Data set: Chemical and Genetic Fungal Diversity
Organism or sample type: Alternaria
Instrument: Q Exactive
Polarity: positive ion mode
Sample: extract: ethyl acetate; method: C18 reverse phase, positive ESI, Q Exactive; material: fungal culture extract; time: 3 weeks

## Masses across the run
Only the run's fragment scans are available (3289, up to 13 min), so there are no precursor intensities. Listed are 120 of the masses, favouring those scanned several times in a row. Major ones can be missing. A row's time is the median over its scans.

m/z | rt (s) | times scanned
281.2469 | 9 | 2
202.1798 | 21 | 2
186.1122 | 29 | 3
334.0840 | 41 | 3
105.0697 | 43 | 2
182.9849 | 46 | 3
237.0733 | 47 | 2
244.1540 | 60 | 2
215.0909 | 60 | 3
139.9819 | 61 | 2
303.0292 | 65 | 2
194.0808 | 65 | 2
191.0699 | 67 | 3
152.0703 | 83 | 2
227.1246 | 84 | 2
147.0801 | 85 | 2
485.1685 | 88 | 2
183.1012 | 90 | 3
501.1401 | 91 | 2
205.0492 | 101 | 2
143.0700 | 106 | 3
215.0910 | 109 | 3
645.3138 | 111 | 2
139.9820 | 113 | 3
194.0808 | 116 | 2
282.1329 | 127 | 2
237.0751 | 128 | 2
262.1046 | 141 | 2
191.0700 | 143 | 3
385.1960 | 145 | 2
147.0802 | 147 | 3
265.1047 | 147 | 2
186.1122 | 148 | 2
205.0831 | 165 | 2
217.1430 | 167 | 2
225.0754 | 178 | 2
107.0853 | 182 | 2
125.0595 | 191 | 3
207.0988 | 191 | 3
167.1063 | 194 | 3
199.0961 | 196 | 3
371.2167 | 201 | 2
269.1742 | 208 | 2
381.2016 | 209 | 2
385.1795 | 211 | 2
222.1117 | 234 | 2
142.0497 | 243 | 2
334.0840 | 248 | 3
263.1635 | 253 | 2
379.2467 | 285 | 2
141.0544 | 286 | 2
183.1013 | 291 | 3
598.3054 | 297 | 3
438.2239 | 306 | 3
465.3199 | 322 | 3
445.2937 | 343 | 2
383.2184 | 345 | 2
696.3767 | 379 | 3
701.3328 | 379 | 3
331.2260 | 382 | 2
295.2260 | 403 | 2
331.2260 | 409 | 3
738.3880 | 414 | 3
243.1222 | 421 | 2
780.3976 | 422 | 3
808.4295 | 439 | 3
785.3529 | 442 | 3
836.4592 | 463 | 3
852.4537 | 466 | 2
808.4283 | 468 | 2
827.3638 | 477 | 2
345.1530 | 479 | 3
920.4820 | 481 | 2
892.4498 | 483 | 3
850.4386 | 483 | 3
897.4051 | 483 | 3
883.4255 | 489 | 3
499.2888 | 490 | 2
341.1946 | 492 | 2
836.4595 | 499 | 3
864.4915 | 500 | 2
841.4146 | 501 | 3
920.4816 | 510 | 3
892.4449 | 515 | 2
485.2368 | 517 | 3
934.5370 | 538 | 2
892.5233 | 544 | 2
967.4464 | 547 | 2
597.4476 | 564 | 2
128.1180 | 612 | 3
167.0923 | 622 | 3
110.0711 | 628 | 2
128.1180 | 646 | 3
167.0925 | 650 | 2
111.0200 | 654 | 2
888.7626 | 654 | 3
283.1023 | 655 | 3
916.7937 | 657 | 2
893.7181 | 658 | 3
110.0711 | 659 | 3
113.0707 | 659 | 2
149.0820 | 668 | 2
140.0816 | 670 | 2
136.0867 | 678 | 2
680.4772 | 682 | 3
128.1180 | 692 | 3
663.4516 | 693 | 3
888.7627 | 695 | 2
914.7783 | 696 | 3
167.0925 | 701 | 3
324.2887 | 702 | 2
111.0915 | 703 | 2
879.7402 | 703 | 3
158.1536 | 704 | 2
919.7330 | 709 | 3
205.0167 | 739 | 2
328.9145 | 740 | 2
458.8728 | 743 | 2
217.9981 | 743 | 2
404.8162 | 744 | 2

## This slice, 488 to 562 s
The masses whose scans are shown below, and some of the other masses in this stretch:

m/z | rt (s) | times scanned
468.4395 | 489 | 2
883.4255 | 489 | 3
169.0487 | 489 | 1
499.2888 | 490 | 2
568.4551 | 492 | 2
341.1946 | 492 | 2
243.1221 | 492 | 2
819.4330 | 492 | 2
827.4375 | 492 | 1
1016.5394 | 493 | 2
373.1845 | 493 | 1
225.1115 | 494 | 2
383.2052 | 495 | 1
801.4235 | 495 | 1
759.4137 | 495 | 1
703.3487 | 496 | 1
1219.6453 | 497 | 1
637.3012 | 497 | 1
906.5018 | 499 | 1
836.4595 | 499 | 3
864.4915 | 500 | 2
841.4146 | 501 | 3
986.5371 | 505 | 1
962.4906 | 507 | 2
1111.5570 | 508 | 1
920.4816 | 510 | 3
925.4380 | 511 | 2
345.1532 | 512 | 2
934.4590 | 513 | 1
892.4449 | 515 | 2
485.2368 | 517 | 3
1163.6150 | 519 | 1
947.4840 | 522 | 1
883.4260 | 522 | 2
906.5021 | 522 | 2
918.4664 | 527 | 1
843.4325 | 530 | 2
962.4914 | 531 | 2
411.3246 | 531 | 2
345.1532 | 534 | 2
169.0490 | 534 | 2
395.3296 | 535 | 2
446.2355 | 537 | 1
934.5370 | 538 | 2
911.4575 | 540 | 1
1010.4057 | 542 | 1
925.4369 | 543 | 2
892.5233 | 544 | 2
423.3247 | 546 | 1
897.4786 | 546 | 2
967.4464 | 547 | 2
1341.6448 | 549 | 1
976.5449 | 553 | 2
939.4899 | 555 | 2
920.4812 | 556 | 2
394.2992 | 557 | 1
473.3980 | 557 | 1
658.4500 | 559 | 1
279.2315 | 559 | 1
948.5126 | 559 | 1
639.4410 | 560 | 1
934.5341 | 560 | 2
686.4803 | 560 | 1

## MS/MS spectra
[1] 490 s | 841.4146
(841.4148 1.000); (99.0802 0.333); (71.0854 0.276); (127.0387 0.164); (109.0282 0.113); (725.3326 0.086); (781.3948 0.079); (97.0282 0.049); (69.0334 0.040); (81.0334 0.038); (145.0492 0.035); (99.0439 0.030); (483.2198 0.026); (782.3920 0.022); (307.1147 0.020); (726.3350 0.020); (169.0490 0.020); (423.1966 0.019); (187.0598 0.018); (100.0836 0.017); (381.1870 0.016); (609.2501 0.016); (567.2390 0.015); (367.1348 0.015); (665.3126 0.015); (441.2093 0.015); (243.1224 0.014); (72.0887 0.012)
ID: Best ion formula, uncertain: C40H66NaO17+.
Peaks: 841.4148 C40H66NaO17+ precursor | 781.3948 C38H62NaO15+ loss of C2H4O2 | 725.3326 C34H54NaO15+ loss of C6H12O2 | 665.3126 C32H50NaO13+ loss of C8H16O4 | 609.2501 C28H42NaO13+ | 567.2390 C26H40NaO12+ | 441.2093 C20H34NaO9+ | 423.1966 C20H32NaO8+ | 381.1870 C18H30NaO7+ | 367.1348 C16H24NaO8+ | 307.1147 C14H20NaO6+ | 243.1224 C12H19O5+ | 187.0598 C8H11O5+ | 169.0490 C8H9O4+ | 145.0492 C6H9O4+ | 127.0387 C6H7O3+ | 109.0282 C6H5O2+ | 99.0802 C6H11O+ | 99.0439 C5H7O2+ | 97.0282 C5H5O2+ | 81.0334 C5H5O+ | 71.0854 C5H11+ | 69.0334 C4H5O+

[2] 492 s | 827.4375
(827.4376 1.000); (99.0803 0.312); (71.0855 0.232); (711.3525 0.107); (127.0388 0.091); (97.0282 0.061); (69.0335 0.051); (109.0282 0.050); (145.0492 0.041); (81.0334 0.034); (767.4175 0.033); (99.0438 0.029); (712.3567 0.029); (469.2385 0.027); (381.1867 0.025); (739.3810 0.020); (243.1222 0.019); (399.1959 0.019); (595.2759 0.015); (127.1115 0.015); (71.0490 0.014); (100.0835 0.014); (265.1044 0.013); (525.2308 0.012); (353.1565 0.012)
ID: Precursor loses C2H4O2 to 767.4175. Fragments with one fitting formula: 145.0492 C6H9O4+, 127.0388 C6H7O3+, 109.0282 C6H5O2+, 99.0803 C6H11O+, 99.0438 C5H7O2+, 97.0282 C5H5O2+, 81.0334 C5H5O+, 71.0855 C5H11+, 69.0335 C4H5O+. Formula: undetermined. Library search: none.

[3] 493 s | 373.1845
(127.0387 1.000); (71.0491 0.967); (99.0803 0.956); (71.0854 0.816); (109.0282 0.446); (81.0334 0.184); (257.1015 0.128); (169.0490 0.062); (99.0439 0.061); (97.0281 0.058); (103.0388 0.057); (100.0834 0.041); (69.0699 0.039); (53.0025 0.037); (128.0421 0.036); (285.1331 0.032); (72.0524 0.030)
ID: Best ion formula, uncertain: C18H29O8+.
Peaks: 257.1015 C12H17O6+ loss of C6H12O2 | 169.0490 C8H9O4+ | 127.0387 C6H7O3+ | 109.0282 C6H5O2+ | 103.0388 C4H7O3+ | 99.0803 C6H11O+ | 99.0439 C5H7O2+ | 97.0281 C5H5O2+ | 81.0334 C5H5O+ | 71.0854 C5H11+ | 71.0491 C4H7O+

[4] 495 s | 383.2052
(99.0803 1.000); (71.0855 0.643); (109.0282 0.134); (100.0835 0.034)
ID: Best ion formula, uncertain: C20H31O7+. This ion alone may not settle the call.
Peaks: 109.0282 C6H5O2+ | 99.0803 C6H11O+ | 71.0855 C5H11+

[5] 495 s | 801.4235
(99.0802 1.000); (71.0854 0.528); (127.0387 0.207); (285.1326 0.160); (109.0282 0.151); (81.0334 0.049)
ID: Best ion formula, uncertain: C40H65O16+.
Peaks: 285.1326 C14H21O6+ | 127.0387 C6H7O3+ | 109.0282 C6H5O2+ | 99.0802 C6H11O+ | 81.0334 C5H5O+ | 71.0854 C5H11+

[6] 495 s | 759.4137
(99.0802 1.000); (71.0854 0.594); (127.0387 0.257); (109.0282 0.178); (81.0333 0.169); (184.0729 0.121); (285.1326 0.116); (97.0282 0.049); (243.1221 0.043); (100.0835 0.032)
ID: Ranked ion formulas (unconfirmed): C38H63O15+, score 0.74. If right, neutral C38H62O15, [M+H]+. If C38H63O15+: peaks explained: 285.1326 C14H21O6+, 243.1221 C12H19O5+, 127.0387 C6H7O3+, 109.0282 C6H5O2+, 99.0802 C6H11O+, 97.0282 C5H5O2+, 81.0333 C5H5O+, 71.0854 C5H11+. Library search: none.

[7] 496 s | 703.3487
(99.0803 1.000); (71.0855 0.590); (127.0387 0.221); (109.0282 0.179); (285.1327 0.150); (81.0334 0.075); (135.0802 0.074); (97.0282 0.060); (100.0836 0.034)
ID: Fragments with one fitting formula: 135.0802 C9H11O+, 127.0387 C6H7O3+, 109.0282 C6H5O2+, 99.0803 C6H11O+, 97.0282 C5H5O2+, 81.0334 C5H5O+, 71.0855 C5H11+. Ranked ion formulas (unconfirmed): C32H56NaO15+, score 0.25; C29H55N2O17+, score 0.13. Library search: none.

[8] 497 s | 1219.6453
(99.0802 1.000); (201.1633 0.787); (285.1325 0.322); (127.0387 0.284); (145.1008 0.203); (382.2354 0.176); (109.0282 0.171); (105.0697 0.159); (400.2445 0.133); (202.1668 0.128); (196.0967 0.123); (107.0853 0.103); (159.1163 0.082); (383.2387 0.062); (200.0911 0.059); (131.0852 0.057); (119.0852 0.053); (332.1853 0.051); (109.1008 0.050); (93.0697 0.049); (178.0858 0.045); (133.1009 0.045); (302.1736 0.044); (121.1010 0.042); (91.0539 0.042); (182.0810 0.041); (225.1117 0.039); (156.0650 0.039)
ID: Fragments with one fitting formula: 159.1163 C12H15+, 145.1008 C11H13+, 131.0852 C10H11+, 127.0387 C6H7O3+, 119.0852 C9H11+, 109.1008 C8H13+, 109.0282 C6H5O2+, 107.0853 C8H11+, 105.0697 C8H9+, 99.0802 C6H11O+. Formula: undetermined. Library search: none.

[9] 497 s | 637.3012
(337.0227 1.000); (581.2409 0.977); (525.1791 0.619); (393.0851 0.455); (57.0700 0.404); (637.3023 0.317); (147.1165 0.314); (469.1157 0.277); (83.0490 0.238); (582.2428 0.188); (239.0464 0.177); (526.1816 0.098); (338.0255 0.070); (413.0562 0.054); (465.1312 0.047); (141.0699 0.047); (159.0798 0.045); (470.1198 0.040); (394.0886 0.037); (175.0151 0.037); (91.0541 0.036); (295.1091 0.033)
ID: [M+H]+ of C33H50O8P2; best candidate, uncertain: CC(C)(C)c1ccc(OP2(=O)OCC3(CO2)COP(=O)(Oc2ccc(C(C)(C)C)cc2C(C)(C)C)OC3)c(C(C)(C)C)c1. Class: Organic phosphoric acids and derivatives.
Possible structures for C33H50O8P2 [M+H]+ (probability): CC(C)(C)c1ccc(OP2(=O)OCC3(CO2)COP(=O)(Oc2ccc(C(C)(C)C)cc2C(C)(C)C)OC3)c(C(C)(C)C)c1, p=64% | something else, p=36%
Peaks: 637.3023 C33H51O8P2+ precursor | 581.2409 C29H43O8P2+ loss of C4H8 | 525.1791 C25H35O8P2+ loss of C8H16 | 469.1157 C21H27O8P2+ loss of C12H24 | 393.0851 C15H23O8P2+ | 337.0227 C11H15O8P2+ | 239.0464 C11H12O4P+ | 159.0798 C11H11O+ | 147.1165 C11H15+ | 141.0699 C11H9+ | 83.0490 C5H7O+ | 57.0700 C4H9+

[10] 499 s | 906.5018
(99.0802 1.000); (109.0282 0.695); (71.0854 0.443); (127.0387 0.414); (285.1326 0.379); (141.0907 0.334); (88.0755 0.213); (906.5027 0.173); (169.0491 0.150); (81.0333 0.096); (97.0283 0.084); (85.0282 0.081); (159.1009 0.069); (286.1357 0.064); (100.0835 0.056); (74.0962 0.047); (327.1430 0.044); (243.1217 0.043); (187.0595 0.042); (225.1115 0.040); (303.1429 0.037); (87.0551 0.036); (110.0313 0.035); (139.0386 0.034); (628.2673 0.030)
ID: Best ion formula, uncertain: C44H76NO18+.
Peaks: 906.5027 C44H76NO18+ precursor | 327.1430 C16H23O7+ | 285.1326 C14H21O6+ | 243.1217 C12H19O5+ | 225.1115 C12H17O4+ | 187.0595 C8H11O5+ | 169.0491 C8H9O4+ | 159.1009 C8H15O3+ | 141.0907 C8H13O2+ | 127.0387 C6H7O3+ | 109.0282 C6H5O2+ | 99.0802 C6H11O+ | 97.0283 C5H5O2+ | 85.0282 C4H5O2+ | 81.0333 C5H5O+ | 71.0854 C5H11+

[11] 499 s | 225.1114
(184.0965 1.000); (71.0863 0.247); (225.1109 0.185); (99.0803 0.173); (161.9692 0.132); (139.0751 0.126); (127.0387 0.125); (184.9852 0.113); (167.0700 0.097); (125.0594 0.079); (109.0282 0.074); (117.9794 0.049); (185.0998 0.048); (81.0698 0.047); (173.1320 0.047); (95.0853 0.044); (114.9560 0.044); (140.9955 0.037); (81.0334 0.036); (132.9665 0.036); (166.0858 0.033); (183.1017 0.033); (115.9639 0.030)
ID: Composition C12H17O4+; not identified further. This scan alone may not settle the call. Some main peaks are unassigned, so the spectrum may be mixed.

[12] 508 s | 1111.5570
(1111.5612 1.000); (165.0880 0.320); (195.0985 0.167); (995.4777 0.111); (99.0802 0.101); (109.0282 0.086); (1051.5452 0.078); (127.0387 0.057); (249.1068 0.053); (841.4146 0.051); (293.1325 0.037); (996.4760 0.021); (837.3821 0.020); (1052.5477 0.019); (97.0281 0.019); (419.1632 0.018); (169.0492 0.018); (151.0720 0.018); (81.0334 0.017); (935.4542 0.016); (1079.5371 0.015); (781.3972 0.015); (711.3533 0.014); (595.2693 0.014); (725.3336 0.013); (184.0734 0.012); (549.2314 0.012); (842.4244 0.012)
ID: Fragments with one fitting formula: 169.0492 C8H9O4+, 127.0387 C6H7O3+, 109.0282 C6H5O2+, 99.0802 C6H11O+, 97.0281 C5H5O2+, 81.0334 C5H5O+. Formula: undetermined. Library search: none.

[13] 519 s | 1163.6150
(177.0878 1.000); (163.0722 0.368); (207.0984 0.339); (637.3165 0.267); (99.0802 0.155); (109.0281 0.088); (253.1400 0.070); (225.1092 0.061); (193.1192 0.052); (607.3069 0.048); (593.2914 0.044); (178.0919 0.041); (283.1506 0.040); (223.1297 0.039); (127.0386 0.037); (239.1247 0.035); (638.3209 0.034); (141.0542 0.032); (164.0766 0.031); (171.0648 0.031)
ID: Fragments with one fitting formula: 109.0281 C6H5O2+, 99.0802 C6H11O+. Formula: undetermined. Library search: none.

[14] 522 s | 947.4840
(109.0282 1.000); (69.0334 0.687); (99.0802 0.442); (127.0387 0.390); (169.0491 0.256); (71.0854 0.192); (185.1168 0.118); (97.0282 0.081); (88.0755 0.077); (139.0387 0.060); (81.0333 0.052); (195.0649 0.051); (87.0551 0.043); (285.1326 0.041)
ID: Fragments with one fitting formula: 169.0491 C8H9O4+, 139.0387 C7H7O3+, 127.0387 C6H7O3+, 109.0282 C6H5O2+, 99.0802 C6H11O+, 97.0282 C5H5O2+, 88.0755 C4H10NO+, 81.0333 C5H5O+, 71.0854 C5H11+, 69.0334 C4H5O+. Formula: undetermined. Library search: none.

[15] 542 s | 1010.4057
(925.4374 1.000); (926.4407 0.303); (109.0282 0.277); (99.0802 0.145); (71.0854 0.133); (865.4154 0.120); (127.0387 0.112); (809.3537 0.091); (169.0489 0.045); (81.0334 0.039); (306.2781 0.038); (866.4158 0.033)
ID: Fragments with one fitting formula: 127.0387 C6H7O3+, 109.0282 C6H5O2+, 99.0802 C6H11O+, 71.0854 C5H11+. Formula: undetermined. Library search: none.

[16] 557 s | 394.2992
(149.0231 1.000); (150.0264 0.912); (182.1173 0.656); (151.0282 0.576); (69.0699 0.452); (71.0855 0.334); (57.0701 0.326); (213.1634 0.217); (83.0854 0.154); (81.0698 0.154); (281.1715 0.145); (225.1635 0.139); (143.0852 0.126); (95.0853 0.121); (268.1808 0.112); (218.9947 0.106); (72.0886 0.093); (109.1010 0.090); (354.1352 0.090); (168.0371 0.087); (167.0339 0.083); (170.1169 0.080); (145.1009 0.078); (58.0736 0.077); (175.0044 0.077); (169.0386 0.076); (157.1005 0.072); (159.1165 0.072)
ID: Fragments with one fitting formula: 170.1169 C9H16NO2+, 159.1165 C12H15+, 157.1005 C12H13+, 145.1009 C11H13+, 143.0852 C11H11+, 109.1010 C8H13+, 95.0853 C7H11+, 83.0854 C6H11+, 81.0698 C6H9+, 71.0855 C5H11+, 69.0699 C5H9+, 57.0701 C4H9+. Formula: undetermined. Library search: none.

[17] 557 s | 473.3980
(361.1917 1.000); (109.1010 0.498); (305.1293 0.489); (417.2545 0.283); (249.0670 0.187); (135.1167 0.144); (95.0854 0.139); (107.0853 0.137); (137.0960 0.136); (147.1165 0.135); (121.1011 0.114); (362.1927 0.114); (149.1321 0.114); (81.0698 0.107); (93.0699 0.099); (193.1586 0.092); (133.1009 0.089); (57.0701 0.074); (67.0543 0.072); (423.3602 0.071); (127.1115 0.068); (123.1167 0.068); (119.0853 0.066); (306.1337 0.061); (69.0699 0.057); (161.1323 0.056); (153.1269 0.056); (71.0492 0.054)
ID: Ion C31H53O3+, likely [M+H]+ of C31H52O3; structure open. Some main peaks are unassigned, so the spectrum may be mixed.

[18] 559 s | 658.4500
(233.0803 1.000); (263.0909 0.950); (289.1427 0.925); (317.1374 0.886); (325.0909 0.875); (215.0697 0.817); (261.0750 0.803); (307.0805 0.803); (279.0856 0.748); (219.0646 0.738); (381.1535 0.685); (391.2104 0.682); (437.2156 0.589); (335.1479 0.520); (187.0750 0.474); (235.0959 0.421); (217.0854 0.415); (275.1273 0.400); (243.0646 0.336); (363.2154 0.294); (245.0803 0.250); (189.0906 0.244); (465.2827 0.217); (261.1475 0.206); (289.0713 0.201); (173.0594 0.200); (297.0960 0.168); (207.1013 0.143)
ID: Best ion formula, uncertain: C35H64NO10+.
Peaks: 335.1479 C18H23O6+ | 325.0909 C15H17O8+ | 317.1374 C18H21O5+ | 307.0805 C15H15O7+ | 297.0960 C14H17O7+ | 289.1427 C17H21O4+ | 279.0856 C14H15O6+ | 275.1273 C16H19O4+ | 263.0909 C14H15O5+ | 261.1475 C16H21O3+ | 261.0750 C14H13O5+ | 245.0803 C14H13O4+ | 243.0646 C14H11O4+ | 235.0959 C13H15O4+ | 233.0803 C13H13O4+ | 219.0646 C12H11O4+ | 217.0854 C13H13O3+ | 215.0697 C13H11O3+ | 207.1013 C12H15O3+ | 189.0906 C12H13O2+ | 187.0750 C12H11O2+ | 173.0594 C11H9O2+

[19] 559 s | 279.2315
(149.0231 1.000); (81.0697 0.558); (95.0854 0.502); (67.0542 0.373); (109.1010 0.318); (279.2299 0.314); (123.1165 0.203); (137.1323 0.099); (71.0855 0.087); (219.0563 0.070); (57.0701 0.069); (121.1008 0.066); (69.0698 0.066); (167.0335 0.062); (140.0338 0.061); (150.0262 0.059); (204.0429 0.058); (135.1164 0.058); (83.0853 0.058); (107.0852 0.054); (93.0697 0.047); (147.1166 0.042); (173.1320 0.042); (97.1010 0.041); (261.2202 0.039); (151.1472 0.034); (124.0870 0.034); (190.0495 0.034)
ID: Composition C18H31O2+; not identified further.
Peaks: 279.2299 C18H31O2+ precursor | 147.1166 C11H15+ loss of C7H16O2 | 137.1323 C10H17+ loss of C8H14O2 | 135.1164 C10H15+ loss of C8H16O2 | 123.1165 C9H15+ loss of C9H16O2 | 121.1008 C9H13+ loss of C9H18O2 | 109.1010 C8H13+ loss of C10H18O2 | 107.0852 C8H11+ loss of C10H20O2 | 97.1010 C7H13+ loss of C11H18O2 | 95.0854 C7H11+ loss of C11H20O2 | 93.0697 C7H9+ loss of C11H22O2 | 83.0853 C6H11+ loss of C12H20O2 | 81.0697 C6H9+ loss of C12H22O2 | 71.0855 C5H11+ | 69.0698 C5H9+ | 67.0542 C5H7+ | 57.0701 C4H9+

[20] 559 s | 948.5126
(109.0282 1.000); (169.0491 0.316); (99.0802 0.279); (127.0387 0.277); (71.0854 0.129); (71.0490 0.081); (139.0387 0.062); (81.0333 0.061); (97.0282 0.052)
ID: Best ion formula, uncertain: C46H78NO19+.
Peaks: 169.0491 C8H9O4+ | 139.0387 C7H7O3+ | 127.0387 C6H7O3+ | 109.0282 C6H5O2+ | 99.0802 C6H11O+ | 97.0282 C5H5O2+ | 81.0333 C5H5O+ | 71.0854 C5H11+ | 71.0490 C4H7O+

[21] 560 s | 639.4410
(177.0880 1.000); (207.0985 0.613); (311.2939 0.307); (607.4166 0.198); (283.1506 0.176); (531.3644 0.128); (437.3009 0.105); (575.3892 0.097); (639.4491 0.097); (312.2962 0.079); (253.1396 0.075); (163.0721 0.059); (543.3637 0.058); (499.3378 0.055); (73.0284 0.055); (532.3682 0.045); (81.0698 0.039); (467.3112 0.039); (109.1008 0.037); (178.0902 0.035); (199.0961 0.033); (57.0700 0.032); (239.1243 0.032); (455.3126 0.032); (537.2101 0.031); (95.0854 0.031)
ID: Precursor loses CH4O to 607.4166. Fragments with one fitting formula: 73.0284 C3H5O2+. Formula: undetermined. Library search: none.

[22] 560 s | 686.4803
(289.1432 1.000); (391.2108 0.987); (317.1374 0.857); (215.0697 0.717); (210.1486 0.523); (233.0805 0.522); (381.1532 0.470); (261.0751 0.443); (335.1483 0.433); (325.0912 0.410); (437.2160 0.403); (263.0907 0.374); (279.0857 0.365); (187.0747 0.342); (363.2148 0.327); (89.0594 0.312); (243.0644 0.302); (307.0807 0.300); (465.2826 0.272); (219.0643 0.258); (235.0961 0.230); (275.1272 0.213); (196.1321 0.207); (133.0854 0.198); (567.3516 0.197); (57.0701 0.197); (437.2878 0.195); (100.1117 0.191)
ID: Fragments with one fitting formula: 133.0854 C6H13O3+, 100.1117 C6H14N+, 89.0594 C4H9O2+, 57.0701 C4H9+. Possible markers: 133.0854 (polyethylene glycol unit), 89.0594 (polyethylene glycol unit). Ranked ion formulas (unconfirmed): C37H68NO10+, score 0.10. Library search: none.

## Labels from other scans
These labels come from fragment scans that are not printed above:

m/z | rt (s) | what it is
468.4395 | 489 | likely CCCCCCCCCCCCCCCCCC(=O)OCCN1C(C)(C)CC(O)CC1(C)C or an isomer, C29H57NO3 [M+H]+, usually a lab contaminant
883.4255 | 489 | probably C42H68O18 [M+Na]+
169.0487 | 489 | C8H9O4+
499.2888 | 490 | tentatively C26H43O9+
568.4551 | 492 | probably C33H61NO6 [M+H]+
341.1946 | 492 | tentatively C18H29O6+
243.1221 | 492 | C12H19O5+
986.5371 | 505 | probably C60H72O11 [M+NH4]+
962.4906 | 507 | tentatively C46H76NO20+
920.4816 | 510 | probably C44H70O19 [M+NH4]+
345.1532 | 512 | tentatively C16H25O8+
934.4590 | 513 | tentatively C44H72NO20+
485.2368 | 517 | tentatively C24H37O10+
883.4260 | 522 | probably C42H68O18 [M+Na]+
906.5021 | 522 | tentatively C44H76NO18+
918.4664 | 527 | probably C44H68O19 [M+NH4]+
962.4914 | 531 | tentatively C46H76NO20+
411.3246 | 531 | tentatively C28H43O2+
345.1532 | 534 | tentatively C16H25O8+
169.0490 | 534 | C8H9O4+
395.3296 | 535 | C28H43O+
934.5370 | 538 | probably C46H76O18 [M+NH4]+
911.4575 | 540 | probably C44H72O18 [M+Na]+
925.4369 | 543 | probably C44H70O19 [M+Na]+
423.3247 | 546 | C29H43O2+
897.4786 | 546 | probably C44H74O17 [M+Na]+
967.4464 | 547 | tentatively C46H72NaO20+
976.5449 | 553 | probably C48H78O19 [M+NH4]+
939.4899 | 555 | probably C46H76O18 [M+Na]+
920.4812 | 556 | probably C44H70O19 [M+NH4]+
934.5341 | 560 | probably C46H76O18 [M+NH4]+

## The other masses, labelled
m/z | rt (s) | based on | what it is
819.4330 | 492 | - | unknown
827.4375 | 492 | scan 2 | unknown
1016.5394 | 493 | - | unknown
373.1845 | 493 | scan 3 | tentatively C18H29O8+
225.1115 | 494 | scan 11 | probably C12H17O4+ (the spectrum may be mixed)
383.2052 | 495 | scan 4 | tentatively C20H31O7+
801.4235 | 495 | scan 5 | tentatively C40H65O16+
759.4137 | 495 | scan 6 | unknown
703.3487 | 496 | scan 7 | unknown
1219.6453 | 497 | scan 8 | unknown
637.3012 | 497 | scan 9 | tentatively CC(C)(C)c1ccc(OP2(=O)OCC3(CO2)COP(=O)(Oc2ccc(C(C)(C)C)cc2C(C)(C)C)OC3)c(C(C)(C)C)c1, C33H50O8P2 [M+H]+, usually a lab contaminant
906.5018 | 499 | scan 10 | tentatively C44H76NO18+
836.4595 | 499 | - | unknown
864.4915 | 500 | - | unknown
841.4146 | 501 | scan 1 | tentatively C40H66NaO17+
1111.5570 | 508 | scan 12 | unknown
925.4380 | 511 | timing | probably [M+Na]+ of the molecule that gives 920.4816 (C44H70O19)
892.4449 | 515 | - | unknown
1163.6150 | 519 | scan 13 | unknown
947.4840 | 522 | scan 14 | unknown
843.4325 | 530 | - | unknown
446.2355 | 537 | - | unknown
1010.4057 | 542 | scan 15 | unknown
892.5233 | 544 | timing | probably [M+NH4]+ of the molecule that gives 897.4786 (C44H74O17)
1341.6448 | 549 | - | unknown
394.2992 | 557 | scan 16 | unknown
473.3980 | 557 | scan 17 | probably C31H52O3 [M+H]+ (the spectrum may be mixed)
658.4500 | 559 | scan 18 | tentatively C35H64NO10+
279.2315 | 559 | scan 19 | C18H31O2+
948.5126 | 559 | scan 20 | tentatively C46H78NO19+
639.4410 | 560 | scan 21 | unknown
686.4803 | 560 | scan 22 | unknown

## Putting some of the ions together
- At 510 s, 2 masses probably come from one molecule, C44H70O19: 920.4816 [M+NH4]+ and 925.4380 [M+Na]+.
- At 546 s, 2 masses probably come from one molecule, C44H74O17: 897.4786 [M+Na]+ and 892.5233 [M+NH4]+.